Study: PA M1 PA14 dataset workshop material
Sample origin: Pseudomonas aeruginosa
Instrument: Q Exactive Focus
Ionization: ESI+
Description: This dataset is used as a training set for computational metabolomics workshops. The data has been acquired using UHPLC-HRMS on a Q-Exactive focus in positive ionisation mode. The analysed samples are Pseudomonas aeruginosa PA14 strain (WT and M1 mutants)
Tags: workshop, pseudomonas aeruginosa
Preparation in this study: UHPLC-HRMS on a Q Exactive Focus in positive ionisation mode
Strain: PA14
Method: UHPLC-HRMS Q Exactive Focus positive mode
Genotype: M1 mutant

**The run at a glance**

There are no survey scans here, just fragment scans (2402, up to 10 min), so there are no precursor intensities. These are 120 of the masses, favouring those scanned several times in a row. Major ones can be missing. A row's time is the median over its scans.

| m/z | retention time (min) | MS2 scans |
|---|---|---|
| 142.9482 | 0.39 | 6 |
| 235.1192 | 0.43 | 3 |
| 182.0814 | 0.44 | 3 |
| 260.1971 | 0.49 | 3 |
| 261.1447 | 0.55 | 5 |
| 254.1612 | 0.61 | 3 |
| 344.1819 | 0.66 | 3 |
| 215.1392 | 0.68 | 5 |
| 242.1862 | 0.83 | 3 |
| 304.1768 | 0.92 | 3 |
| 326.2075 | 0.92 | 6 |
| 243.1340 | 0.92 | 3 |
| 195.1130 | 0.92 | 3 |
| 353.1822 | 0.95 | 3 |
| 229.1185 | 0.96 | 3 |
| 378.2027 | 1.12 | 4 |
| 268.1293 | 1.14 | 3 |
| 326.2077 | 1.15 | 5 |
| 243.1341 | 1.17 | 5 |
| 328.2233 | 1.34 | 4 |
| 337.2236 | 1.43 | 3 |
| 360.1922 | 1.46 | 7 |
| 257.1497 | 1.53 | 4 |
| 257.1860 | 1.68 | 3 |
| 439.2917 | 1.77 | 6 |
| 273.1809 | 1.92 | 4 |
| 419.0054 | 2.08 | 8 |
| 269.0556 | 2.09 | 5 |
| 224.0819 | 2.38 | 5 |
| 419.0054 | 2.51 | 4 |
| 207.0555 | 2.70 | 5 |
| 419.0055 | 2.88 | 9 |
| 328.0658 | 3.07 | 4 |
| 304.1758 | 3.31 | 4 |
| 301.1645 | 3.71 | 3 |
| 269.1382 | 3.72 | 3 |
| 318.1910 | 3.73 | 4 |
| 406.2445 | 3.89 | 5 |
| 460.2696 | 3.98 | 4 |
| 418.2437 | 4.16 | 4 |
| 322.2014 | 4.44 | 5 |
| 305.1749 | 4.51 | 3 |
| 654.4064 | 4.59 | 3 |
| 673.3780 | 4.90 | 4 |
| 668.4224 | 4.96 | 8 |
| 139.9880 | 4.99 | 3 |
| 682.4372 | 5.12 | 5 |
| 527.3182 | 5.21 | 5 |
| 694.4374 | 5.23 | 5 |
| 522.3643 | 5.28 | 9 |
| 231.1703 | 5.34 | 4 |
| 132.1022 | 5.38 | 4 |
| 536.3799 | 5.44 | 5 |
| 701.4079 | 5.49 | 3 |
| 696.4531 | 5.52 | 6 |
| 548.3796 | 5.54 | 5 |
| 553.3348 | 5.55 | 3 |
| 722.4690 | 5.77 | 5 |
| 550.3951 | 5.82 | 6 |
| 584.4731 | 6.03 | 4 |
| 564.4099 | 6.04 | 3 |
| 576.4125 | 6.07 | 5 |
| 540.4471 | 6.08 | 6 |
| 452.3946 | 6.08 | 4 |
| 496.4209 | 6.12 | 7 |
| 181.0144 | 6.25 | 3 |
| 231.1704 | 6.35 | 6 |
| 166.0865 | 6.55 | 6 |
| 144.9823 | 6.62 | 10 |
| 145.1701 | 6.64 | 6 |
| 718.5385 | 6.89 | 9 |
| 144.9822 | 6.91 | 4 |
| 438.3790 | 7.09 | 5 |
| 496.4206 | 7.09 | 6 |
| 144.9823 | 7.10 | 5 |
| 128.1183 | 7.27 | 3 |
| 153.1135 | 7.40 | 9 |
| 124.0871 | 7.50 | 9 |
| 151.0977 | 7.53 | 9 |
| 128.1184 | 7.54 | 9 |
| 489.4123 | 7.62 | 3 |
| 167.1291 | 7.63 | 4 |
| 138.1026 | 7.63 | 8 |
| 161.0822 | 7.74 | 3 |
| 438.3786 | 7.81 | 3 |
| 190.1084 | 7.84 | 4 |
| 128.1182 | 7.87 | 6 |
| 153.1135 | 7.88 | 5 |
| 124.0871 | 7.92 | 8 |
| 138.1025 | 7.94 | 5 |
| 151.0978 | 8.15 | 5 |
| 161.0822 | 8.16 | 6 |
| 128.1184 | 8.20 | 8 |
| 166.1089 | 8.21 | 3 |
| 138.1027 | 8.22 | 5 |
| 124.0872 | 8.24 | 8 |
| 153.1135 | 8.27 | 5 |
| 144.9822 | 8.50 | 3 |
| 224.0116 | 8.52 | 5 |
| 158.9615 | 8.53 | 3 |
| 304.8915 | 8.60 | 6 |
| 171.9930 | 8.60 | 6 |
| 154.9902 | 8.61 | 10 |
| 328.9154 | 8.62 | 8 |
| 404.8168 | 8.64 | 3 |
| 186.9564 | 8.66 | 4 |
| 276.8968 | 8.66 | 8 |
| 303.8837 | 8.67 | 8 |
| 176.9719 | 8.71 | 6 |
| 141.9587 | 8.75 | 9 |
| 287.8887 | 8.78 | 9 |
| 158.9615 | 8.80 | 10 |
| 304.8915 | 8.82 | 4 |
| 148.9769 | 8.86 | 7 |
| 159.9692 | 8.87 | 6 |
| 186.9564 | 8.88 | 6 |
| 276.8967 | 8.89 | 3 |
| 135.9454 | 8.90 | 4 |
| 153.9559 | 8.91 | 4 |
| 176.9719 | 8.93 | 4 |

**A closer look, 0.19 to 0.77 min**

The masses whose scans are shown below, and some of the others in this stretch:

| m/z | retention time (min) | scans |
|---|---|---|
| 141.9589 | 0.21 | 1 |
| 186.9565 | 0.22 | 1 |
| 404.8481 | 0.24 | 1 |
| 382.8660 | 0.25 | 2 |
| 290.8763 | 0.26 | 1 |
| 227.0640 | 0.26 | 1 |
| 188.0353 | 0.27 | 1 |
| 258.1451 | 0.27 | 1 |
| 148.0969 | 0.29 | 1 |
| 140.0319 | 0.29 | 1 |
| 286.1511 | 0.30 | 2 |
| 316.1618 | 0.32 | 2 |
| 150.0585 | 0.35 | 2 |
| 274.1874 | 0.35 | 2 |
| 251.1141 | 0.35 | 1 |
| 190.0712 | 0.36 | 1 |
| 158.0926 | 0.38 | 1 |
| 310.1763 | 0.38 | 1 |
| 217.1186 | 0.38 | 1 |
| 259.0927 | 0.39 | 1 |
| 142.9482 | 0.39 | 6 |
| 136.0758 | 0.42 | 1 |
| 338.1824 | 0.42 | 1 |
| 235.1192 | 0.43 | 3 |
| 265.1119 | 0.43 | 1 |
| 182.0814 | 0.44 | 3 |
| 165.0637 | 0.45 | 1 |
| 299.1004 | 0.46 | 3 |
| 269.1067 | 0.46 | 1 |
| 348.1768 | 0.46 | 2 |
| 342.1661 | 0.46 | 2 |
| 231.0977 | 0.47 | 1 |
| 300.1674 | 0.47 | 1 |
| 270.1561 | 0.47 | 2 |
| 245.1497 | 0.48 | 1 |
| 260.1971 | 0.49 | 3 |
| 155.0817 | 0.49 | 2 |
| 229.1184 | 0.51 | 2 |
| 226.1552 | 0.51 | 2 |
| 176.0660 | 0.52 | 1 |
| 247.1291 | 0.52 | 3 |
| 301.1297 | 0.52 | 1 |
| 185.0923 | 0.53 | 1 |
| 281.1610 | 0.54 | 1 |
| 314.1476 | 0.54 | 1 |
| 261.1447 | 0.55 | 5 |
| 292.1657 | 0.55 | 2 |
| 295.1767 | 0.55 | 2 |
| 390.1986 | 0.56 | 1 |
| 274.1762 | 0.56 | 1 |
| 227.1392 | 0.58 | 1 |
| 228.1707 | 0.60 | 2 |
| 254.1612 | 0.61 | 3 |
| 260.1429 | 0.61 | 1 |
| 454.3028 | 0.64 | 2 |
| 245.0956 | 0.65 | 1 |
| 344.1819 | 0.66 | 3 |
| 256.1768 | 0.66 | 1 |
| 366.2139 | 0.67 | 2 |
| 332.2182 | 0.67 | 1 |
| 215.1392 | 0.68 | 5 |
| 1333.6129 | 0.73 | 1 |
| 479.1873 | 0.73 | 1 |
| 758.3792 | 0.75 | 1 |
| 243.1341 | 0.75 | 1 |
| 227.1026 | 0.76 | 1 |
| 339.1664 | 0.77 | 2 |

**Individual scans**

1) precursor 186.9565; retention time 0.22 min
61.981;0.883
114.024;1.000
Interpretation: Likely inorganic or metal-containing ion. A better scan would help confirm this. (p = 0.78)

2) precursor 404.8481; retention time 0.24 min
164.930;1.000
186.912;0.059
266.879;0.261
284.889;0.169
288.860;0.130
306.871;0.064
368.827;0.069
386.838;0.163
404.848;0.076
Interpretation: Likely inorganic or metal-containing ion. (p = 0.80)

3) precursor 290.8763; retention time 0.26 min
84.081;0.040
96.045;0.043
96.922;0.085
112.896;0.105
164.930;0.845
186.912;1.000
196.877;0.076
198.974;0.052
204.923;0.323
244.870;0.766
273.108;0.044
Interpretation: Likely inorganic or metal-containing ion. (p = 0.80)

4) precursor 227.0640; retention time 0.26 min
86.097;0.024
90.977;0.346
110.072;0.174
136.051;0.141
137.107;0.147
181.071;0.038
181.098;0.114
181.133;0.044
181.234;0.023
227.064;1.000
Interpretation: No confident formula. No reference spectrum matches.

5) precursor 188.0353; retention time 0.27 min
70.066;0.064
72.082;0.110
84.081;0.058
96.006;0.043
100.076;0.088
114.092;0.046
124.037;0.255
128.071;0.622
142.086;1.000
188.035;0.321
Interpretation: The ion is C5H11NNaO3S+. Some main peaks are unassigned, so the spectrum may be mixed.

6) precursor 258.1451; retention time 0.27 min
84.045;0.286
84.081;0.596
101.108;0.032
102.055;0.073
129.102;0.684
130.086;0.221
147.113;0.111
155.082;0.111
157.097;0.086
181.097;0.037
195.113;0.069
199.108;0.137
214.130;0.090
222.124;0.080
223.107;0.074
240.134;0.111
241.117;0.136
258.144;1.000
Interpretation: Precursor loses H2O to 240.134, H2O + NH3 to 223.107, 2 H2O to 222.124, C5H7NO3 to 129.102. Fragments with one fitting formula: 157.097 C7H13N2O2+, 155.082 C7H11N2O2+, 147.113 C6H15N2O2+, 130.086 C6H12NO2+, 129.102 C6H13N2O+, 102.055 C4H8NO2+. No confident formula. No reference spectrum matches.

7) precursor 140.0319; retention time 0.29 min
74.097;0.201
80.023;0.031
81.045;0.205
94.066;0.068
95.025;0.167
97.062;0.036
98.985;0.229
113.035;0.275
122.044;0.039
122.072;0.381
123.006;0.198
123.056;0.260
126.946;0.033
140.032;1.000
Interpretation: Precursor loses NH3 to 123.006. Fragments with one fitting formula: 95.025 C4H3N2O+. No confident formula. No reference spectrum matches.

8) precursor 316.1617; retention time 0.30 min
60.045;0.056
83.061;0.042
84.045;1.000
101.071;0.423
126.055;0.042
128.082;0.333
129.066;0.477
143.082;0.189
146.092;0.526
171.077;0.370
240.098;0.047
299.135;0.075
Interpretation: Likely N2-Acetyl-glutaminyl-glutamamide, CC(=O)NC(CCC(N)=O)C(=O)NC(CCC(N)=O)C(N)=O or a close isomer (C12H21N5O5, [M+H]+). (p = 0.77). Class: Carboxylic acids and derivatives.
Annotated peaks: 299.135 C12H19N4O5+ loss of NH3; 240.098 C10H14N3O4+ loss of C2H8N2O; 171.077 C7H11N2O3+; 146.092 C5H12N3O2+; 143.082 C6H11N2O2+; 129.066 C5H9N2O2+; 128.082 C5H10N3O+; 126.055 C6H8NO2+; 101.071 C4H9N2O+; 84.045 C4H6NO+; 83.061 C4H7N2+; 60.045 C2H6NO+

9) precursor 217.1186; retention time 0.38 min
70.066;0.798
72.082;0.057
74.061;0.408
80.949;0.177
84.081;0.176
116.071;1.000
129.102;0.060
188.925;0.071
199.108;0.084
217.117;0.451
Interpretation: Likely H-thr-pro-oh, CC(O)C(N)C(=O)N1CCCC1C(=O)O or a close isomer (C9H16N2O4, [M+H]+). (p = 0.83). Class: Carboxylic acids and derivatives.
Annotated peaks: 217.117 C9H17N2O4+ precursor; 199.108 C9H15N2O3+ loss of H2O; 129.102 C6H13N2O+ loss of C3H4O3; 116.071 C5H10NO2+; 84.081 C5H10N+; 74.061 C3H8NO+; 72.082 C4H10N+; 70.066 C4H8N+

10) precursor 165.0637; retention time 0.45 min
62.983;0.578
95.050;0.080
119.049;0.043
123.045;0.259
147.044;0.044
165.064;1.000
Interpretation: Fragments with one fitting formula: 95.050 C6H7O+. No confident formula. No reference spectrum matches.

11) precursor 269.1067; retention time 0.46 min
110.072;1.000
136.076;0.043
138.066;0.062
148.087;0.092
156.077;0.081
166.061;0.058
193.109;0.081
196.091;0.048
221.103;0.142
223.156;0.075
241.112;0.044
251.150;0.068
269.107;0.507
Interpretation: Tentative composition C11H17N4O2S+. (p = 0.75). Class: Carboxylic acids and derivatives.
Annotated peaks: 269.107 C11H17N4O2S+ precursor; 241.112 C10H17N4OS+ loss of CO; 221.103 C10H13N4O2+ loss of CH4S; 196.091 C9H14N3S+ loss of C2H3NO2; 193.109 C9H13N4O+ loss of C2H4OS; 166.061 C7H8N3O2+; 156.077 C6H10N3O2+; 148.087 C8H10N3+; 138.066 C6H8N3O+; 136.076 C8H10NO+; 110.072 C5H8N3+

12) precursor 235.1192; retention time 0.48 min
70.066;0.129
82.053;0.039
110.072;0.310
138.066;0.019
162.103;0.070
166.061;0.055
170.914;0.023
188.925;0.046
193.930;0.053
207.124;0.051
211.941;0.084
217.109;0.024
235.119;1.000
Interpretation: [M+H]+ of C11H14N4O2, probably Cyclo(his-pro), O=C1C(Cc2cnc[nH]2)N=C(O)C2CCCN12. (p = 0.75). Class: Carboxylic acids and derivatives.
Structure candidates for C11H14N4O2 [M+H]+, most likely first: Cyclo(his-pro), O=C1C(Cc2cnc[nH]2)N=C(O)C2CCCN12 0.75; none of these 0.25
Annotated peaks: 235.119 C11H15N4O2+ precursor; 217.109 C11H13N4O+ loss of H2O; 207.124 C10H15N4O+ loss of CO; 166.061 C7H8N3O2+ loss of C4H7N; 162.103 C9H12N3+ loss of C2H3NO2; 138.066 C6H8N3O+ loss of C5H7NO; 110.072 C5H8N3+ histidine immonium; 70.066 C4H8N+ pyrrolinium (proline/pyrrolidine immonium)

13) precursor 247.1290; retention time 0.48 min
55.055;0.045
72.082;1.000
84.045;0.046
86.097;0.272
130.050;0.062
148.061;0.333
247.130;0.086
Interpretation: Neutral formula C10H18N2O5 ([M+H]+); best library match Val-Glu, SMILES CC(C)C(N)C(=O)NC(CCC(=O)O)C(=O)O. A positional isomer or stereoisomer could give the same spectrum. Compound class: Organic acids and derivatives / Carboxylic acids and derivatives.
Annotated peaks: 247.130 C10H19N2O5+ precursor; 148.061 C5H10NO4+ loss of C5H9NO; 130.050 C5H8NO3+; 84.045 C4H6NO+; 72.082 C4H10N+ valine immonium; 55.055 C4H7+

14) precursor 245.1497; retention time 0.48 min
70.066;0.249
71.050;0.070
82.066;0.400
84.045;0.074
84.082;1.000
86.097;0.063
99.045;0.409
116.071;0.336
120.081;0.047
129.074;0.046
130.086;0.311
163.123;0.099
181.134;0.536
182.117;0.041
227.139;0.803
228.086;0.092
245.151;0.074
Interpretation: Likely formula C11H20N2O4 ([M+H]+, ion C11H21N2O4+). (p = 0.92). Class: Carboxylic acids and derivatives.
Structure candidates for C11H20N2O4 [M+H]+, most likely first: 2-amino-6-(4-oxopentanoylamino)hexanoic acid, CC(=O)CCC(=O)NCCCCC(N)C(=O)O 0.28; 6-amino-2-(4-oxopentanoylamino)hexanoic acid, CC(=O)CCC(=O)NC(CCCCN)C(=O)O 0.22; none of these 0.50
Annotated peaks: 245.151 C11H21N2O4+ precursor; 227.139 C11H19N2O3+ loss of H2O; 182.117 C10H16NO2+ loss of CH5NO2; 181.134 C10H17N2O+ loss of CH2O2 + H2O; 163.123 C10H15N2+; 130.086 C6H12NO2+; 120.081 C8H10N+; 116.071 C5H10NO2+; 99.045 C5H7O2+; 86.097 C5H12N+; 84.082 C5H10N+; 84.045 C4H6NO+; 82.066 C5H8N+; 71.050 C4H7O+; 70.066 C4H8N+

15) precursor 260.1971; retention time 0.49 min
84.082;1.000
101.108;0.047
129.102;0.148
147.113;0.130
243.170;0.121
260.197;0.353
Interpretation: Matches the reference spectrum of H-Lys-Leu-OH. Formula C12H25N3O3, ion [M+H]+, structure CC(C)CC(NC(=O)C(N)CCCCN)C(=O)O. No standard was run, so an isomer is possible. Belongs to Organic acids and derivatives > Carboxylic acids and derivatives.
Annotated peaks: 260.197 C12H26N3O3+ precursor; 243.170 C12H23N2O3+ loss of NH3; 147.113 C6H15N2O2+; 129.102 C6H13N2O+; 101.108 C5H13N2+; 84.082 C5H10N+

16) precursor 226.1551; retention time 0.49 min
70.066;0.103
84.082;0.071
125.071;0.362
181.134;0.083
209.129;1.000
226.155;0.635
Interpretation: Likely formula C11H19N3O2 ([M+H]+, ion C11H20N3O2+). (p = 0.83). Class: Carboxylic acids and derivatives.
Annotated peaks: 226.155 C11H20N3O2+ precursor; 209.129 C11H17N2O2+ loss of NH3; 181.134 C10H17N2O+ loss of CH3NO; 125.071 C6H9N2O+; 84.082 C5H10N+; 70.066 C4H8N+

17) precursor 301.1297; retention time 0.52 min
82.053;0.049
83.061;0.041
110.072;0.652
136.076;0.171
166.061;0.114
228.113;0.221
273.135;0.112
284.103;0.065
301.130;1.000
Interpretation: Likely formula C15H16N4O3 ([M+H]+, ion C15H17N4O3+). (p = 0.93). Class: Carboxylic acids and derivatives.
Structure candidates, most likely first: O=C1NC(Cc2cnc[nH]2)C(=O)NC1Cc1ccc(O)cc1 as [M+H]+ (in silico) 0.19; YH dipeptide, NC(Cc1ccc(O)cc1)C(=O)NC(Cc1cnc[nH]1)C(=O)O as [M+H-H2O]+ 0.05; none of these 0.76
Annotated peaks: 301.130 C15H17N4O3+ precursor; 284.103 C15H14N3O3+ loss of NH3; 273.135 C14H17N4O2+ loss of CO; 228.113 C13H14N3O+ loss of C2H3NO2; 166.061 C7H8N3O2+; 136.076 C8H10NO+; 110.072 C5H8N3+; 83.061 C4H7N2+

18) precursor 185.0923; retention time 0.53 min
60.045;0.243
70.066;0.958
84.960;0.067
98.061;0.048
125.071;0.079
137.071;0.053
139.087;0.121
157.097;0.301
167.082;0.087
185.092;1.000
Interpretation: The ion is C8H13N2O3+. (p = 1.00). Class: Carboxylic acids and derivatives. Possibly formed in the source.
Annotated peaks: 185.092 C8H13N2O3+ precursor; 167.082 C8H11N2O2+ loss of H2O; 157.097 C7H13N2O2+ loss of CO; 139.087 C7H11N2O+ loss of CH2O2; 137.071 C7H9N2O+ loss of CH4O2; 125.071 C6H9N2O+ loss of C2H4O2; 98.061 C5H8NO+ loss of C3H5NO2; 70.066 C4H8N+; 60.045 C2H6NO+

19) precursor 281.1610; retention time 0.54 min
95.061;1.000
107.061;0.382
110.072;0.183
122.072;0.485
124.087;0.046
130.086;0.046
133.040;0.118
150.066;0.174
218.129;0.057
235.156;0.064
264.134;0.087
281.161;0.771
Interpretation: Likely formula C13H20N4O3 ([M+H]+, ion C13H21N4O3+). (p = 0.97). Class: Carboxylic acids and derivatives.
Annotated peaks: 281.161 C13H21N4O3+ precursor; 264.134 C13H18N3O3+ loss of NH3; 235.156 C12H19N4O+ loss of CH2O2; 218.129 C12H16N3O+ loss of CH5NO2; 150.066 C7H8N3O+; 133.040 C7H5N2O+; 130.086 C6H12NO2+; 124.087 C6H10N3+; 122.072 C6H8N3+; 110.072 C5H8N3+; 107.061 C6H7N2+; 95.061 C5H7N2+

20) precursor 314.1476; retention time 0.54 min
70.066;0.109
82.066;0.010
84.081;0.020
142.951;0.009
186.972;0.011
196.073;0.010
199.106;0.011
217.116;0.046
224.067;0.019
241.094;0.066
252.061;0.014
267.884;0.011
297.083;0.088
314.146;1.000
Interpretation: Fragments with one fitting formula: 84.081 C5H10N+, 82.066 C5H8N+. Possible markers: 84.081 (lysine or pipecolate immonium). No confident formula. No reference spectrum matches.

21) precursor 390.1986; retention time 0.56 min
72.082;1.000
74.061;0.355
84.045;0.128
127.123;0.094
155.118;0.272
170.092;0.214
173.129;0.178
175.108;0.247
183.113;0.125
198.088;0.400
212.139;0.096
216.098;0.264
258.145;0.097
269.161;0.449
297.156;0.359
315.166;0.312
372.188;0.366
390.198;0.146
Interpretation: Likely formula C15H27N5O7 ([M+H]+, ion C15H28N5O7+). (p = 1.00). Class: Polypeptides.
Structure candidates for C15H27N5O7 [M+H]+, most likely first: CC(C)C(NC(=O)C(NC(=O)CNC(=O)CN)C(C)O)C(=O)NCC(=O)O (in silico) 0.17; none of these 0.83
Annotated peaks: 390.198 C15H28N5O7+ precursor; 372.188 C15H26N5O6+ loss of H2O; 315.166 C13H23N4O5+ loss of C2H5NO2; 297.156 C13H21N4O4+ loss of C2H7NO3; 258.145 C11H20N3O4+; 216.098 C8H14N3O4+; 212.139 C10H18N3O2+; 198.088 C8H12N3O3+; 183.113 C9H15N2O2+; 175.108 C7H15N2O3+; 173.129 C8H17N2O2+; 170.092 C7H12N3O2+; 155.118 C8H15N2O+; 127.123 C7H15N2+; 84.045 C4H6NO+; 74.061 C3H8NO+; 72.082 C4H10N+

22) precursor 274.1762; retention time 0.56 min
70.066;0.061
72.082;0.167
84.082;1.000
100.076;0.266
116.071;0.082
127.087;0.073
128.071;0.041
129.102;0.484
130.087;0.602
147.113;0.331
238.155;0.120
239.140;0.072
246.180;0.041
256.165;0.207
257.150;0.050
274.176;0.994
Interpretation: Likely formula C12H23N3O4 ([M+H]+, ion C12H24N3O4+). (p = 0.93). Class: Carboxylic acids and derivatives.
Annotated peaks: 274.176 C12H24N3O4+ precursor; 257.150 C12H21N2O4+ loss of NH3; 256.165 C12H22N3O3+ loss of H2O; 239.140 C12H19N2O3+ loss of H2O + NH3; 238.155 C12H20N3O2+ loss of 2 H2O; 147.113 C6H15N2O2+; 130.087 C6H12NO2+; 129.102 C6H13N2O+; 128.071 C6H10NO2+; 127.087 C6H11N2O+; 116.071 C5H10NO2+; 100.076 C5H10NO+; 84.082 C5H10N+; 72.082 C4H10N+; 70.066 C4H8N+

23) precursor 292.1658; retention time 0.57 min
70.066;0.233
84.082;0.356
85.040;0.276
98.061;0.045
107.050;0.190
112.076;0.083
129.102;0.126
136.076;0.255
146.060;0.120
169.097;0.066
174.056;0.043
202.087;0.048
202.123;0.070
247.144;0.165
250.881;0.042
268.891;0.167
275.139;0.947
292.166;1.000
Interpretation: Likely formula C15H21N3O3 ([M+H]+, ion C15H22N3O3+). (p = 0.93). Class: Carboxylic acids and derivatives.
Annotated peaks: 292.166 C15H22N3O3+ precursor; 275.139 C15H19N2O3+ loss of NH3; 247.144 C14H19N2O2+ loss of CH3NO; 202.123 C13H16NO+ loss of C2H6N2O2; 202.087 C12H12NO2+ loss of C3H10N2O; 174.056 C10H8NO2+; 169.097 C8H13N2O2+; 146.060 C9H8NO+; 136.076 C8H10NO+; 129.102 C6H13N2O+; 112.076 C6H10NO+; 107.050 C7H7O+; 98.061 C5H8NO+; 85.040 C3H5N2O+; 84.082 C5H10N+; 70.066 C4H8N+

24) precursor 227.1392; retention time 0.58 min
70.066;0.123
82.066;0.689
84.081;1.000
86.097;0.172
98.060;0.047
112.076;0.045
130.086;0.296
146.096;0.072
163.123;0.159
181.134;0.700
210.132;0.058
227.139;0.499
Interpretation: Likely formula C11H18N2O3 ([M+H]+, ion C11H19N2O3+). (p = 0.91). Class: Carboxylic acids and derivatives.
Structure candidates for C11H18N2O3 [M+H]+, most likely first: 2-amino-6-(pent-4-ynoylamino)hexanoic acid, C#CCCC(=O)NCCCCC(N)C(=O)O 0.16; 6-amino-2-(furan-2-ylmethylamino)hexanoic acid, NCCCCC(NCc1ccco1)C(=O)O 0.14; 2-amino-6-(furan-2-ylmethylamino)hexanoic acid, NC(CCCCNCc1ccco1)C(=O)O 0.08; N6-(1-Methylcycloprop-2-enecarboxamido)lysine (CpK), CC1(C(=O)NCCCCC(N)C(=O)O)C=C1 0.06; none of these 0.56
Annotated peaks: 227.139 C11H19N2O3+ precursor; 181.134 C10H17N2O+ loss of CH2O2; 163.123 C10H15N2+ loss of CH2O2 + H2O; 146.096 C10H12N+; 130.086 C6H12NO2+ loss of C5H7NO; 112.076 C6H10NO+; 98.060 C5H8NO+; 86.097 C5H12N+; 84.081 C5H10N+; 82.066 C5H8N+; 70.066 C4H8N+

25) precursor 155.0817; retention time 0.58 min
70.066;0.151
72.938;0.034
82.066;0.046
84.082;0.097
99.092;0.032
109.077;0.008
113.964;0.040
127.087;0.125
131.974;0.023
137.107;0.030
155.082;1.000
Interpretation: Likely Cyclo-prolylglycine, O=C1NCC(=O)N2CCCC12 or a close isomer (C7H10N2O2, [M+H]+). (p = 0.87). Class: Carboxylic acids and derivatives.
Annotated peaks: 155.082 C7H11N2O2+ precursor; 127.087 C6H11N2O+ loss of CO; 109.077 C6H9N2+ loss of CH2O2; 99.092 C5H11N2+ loss of C2O2; 84.082 C5H10N+ loss of C2HNO2; 82.066 C5H8N+ loss of C2H3NO2; 70.066 C4H8N+ loss of C3H3NO2

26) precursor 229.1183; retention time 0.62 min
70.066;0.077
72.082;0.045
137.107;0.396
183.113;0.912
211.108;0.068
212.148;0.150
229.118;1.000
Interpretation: Likely formula C10H16N2O4 ([M+H]+, ion C10H17N2O4+). (p = 0.96). Class: Carboxylic acids and derivatives.
Annotated peaks: 229.118 C10H17N2O4+ precursor; 211.108 C10H15N2O3+ loss of H2O; 183.113 C9H15N2O2+ loss of CH2O2; 137.107 C8H13N2+ loss of C2H4O4; 72.082 C4H10N+; 70.066 C4H8N+

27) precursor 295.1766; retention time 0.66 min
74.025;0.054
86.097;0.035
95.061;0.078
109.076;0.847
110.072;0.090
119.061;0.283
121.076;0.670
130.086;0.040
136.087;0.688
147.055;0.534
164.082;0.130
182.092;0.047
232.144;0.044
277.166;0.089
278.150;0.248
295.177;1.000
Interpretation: Likely formula C14H22N4O3 ([M+H]+, ion C14H23N4O3+). (p = 0.93). Class: Carboxylic acids and derivatives.
Annotated peaks: 295.177 C14H23N4O3+ precursor; 278.150 C14H20N3O3+ loss of NH3; 277.166 C14H21N4O2+ loss of H2O; 232.144 C13H18N3O+ loss of CH5NO2; 182.092 C8H12N3O2+; 164.082 C8H10N3O+; 147.055 C8H7N2O+; 136.087 C7H10N3+; 130.086 C6H12NO2+; 121.076 C7H9N2+; 119.061 C7H7N2+; 110.072 C5H8N3+; 109.076 C6H9N2+; 95.061 C5H7N2+; 86.097 C5H12N+; 74.025 C2H4NO2+

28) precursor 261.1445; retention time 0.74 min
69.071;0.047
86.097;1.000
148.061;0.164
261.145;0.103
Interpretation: Leu-Glu, C11H20N2O5, [M+H]+, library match (level 2). SMILES CC(C)CC(N)C(=O)NC(CCC(=O)O)C(=O)O Alternative with the same formula: Isoleucylglutamate (CCC(C)C(N)C(=O)NC(CCC(=O)O)C(=O)O). Class: Organic acids and derivatives > Carboxylic acids and derivatives.
Annotated peaks: 261.145 C11H21N2O5+ precursor; 148.061 C5H10NO4+; 86.097 C5H12N+; 69.071 C5H9+

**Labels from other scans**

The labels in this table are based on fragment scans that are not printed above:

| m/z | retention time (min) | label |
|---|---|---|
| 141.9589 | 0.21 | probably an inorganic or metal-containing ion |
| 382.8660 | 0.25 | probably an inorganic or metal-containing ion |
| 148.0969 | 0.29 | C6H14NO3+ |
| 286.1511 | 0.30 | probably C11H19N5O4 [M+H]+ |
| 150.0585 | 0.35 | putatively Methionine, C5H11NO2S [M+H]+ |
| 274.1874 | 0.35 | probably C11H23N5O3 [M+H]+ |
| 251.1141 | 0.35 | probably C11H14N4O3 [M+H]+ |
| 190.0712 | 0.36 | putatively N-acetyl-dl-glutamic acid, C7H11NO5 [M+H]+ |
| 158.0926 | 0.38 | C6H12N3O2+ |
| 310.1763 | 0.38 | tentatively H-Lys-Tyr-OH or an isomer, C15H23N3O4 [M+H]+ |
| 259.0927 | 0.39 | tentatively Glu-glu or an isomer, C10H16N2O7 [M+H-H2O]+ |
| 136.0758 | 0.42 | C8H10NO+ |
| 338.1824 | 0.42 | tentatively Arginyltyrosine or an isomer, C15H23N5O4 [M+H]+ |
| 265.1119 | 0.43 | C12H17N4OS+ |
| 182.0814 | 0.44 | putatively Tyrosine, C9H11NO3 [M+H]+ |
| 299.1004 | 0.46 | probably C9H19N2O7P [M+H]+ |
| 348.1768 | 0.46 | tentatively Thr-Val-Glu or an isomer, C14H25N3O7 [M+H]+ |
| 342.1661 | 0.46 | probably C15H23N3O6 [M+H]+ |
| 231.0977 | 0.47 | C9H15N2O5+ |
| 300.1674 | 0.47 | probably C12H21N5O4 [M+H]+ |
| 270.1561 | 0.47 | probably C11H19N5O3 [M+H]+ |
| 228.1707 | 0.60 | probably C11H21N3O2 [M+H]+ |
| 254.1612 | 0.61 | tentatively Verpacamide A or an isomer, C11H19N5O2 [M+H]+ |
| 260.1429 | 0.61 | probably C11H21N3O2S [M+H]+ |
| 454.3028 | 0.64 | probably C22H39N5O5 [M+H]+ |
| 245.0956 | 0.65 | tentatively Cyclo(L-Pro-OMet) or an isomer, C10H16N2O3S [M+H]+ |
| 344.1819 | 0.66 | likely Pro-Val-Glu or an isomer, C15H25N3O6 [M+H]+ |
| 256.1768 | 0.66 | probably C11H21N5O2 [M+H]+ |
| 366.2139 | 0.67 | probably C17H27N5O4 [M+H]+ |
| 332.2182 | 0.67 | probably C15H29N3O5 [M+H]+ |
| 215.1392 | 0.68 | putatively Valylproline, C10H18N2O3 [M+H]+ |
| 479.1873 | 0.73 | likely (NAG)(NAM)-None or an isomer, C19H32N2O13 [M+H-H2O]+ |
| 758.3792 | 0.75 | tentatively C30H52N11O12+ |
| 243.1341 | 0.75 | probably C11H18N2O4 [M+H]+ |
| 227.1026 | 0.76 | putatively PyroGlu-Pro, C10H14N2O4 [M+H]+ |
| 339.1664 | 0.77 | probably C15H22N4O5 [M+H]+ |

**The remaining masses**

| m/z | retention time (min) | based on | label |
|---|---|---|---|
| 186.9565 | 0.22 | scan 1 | probably an inorganic or metal-containing ion |
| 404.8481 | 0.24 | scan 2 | probably an inorganic or metal-containing ion |
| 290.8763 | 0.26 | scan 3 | probably an inorganic or metal-containing ion |
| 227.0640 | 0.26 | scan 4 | no label |
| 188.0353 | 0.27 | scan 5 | probably C5H11NNaO3S+ (the spectrum may be mixed) |
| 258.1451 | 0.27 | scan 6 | no label |
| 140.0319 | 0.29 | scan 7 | no label |
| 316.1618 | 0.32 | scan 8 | likely N2-Acetyl-glutaminyl-glutamamide or an isomer, C12H21N5O5 [M+H]+ |
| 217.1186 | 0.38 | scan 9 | likely H-thr-pro-oh or an isomer, C9H16N2O4 [M+H]+ |
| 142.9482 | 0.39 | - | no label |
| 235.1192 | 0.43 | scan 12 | likely Cyclo(his-pro), C11H14N4O2 [M+H]+ |
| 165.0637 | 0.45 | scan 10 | no label |
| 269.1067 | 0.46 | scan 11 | tentatively C11H17N4O2S+ |
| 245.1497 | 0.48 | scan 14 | probably C11H20N2O4 [M+H]+ |
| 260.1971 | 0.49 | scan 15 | putatively H-Lys-Leu-OH or an isomer, C12H25N3O3 [M+H]+ |
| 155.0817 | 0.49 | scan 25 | likely Cyclo-prolylglycine or an isomer, C7H10N2O2 [M+H]+ |
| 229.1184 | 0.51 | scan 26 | probably C10H16N2O4 [M+H]+ |
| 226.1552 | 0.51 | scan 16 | probably C11H19N3O2 [M+H]+ |
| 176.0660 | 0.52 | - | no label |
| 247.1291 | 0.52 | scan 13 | putatively Val-Glu, C10H18N2O5 [M+H]+ |
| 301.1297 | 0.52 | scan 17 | probably C15H16N4O3 [M+H]+ |
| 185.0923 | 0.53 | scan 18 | C8H13N2O3+ |
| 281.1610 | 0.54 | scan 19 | probably C13H20N4O3 [M+H]+ |
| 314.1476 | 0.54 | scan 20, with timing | probably [M+Na]+ of the molecule that gives 292.1657 (C15H21N3O3) |
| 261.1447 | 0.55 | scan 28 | putatively Leu-Glu or an isomer, C11H20N2O5 [M+H]+ |
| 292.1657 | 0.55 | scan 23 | probably C15H21N3O3 [M+H]+ |
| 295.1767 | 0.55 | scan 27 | probably C14H22N4O3 [M+H]+ |
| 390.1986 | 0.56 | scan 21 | probably C15H27N5O7 [M+H]+ |
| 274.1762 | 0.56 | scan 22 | probably C12H23N3O4 [M+H]+ |
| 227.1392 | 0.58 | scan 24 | probably C11H18N2O3 [M+H]+ |
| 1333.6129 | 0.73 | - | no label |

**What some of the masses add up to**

- At 0.55 min, 2 masses probably come from one molecule, C15H21N3O3: 292.1657 [M+H]+ and 314.1476 [M+Na]+.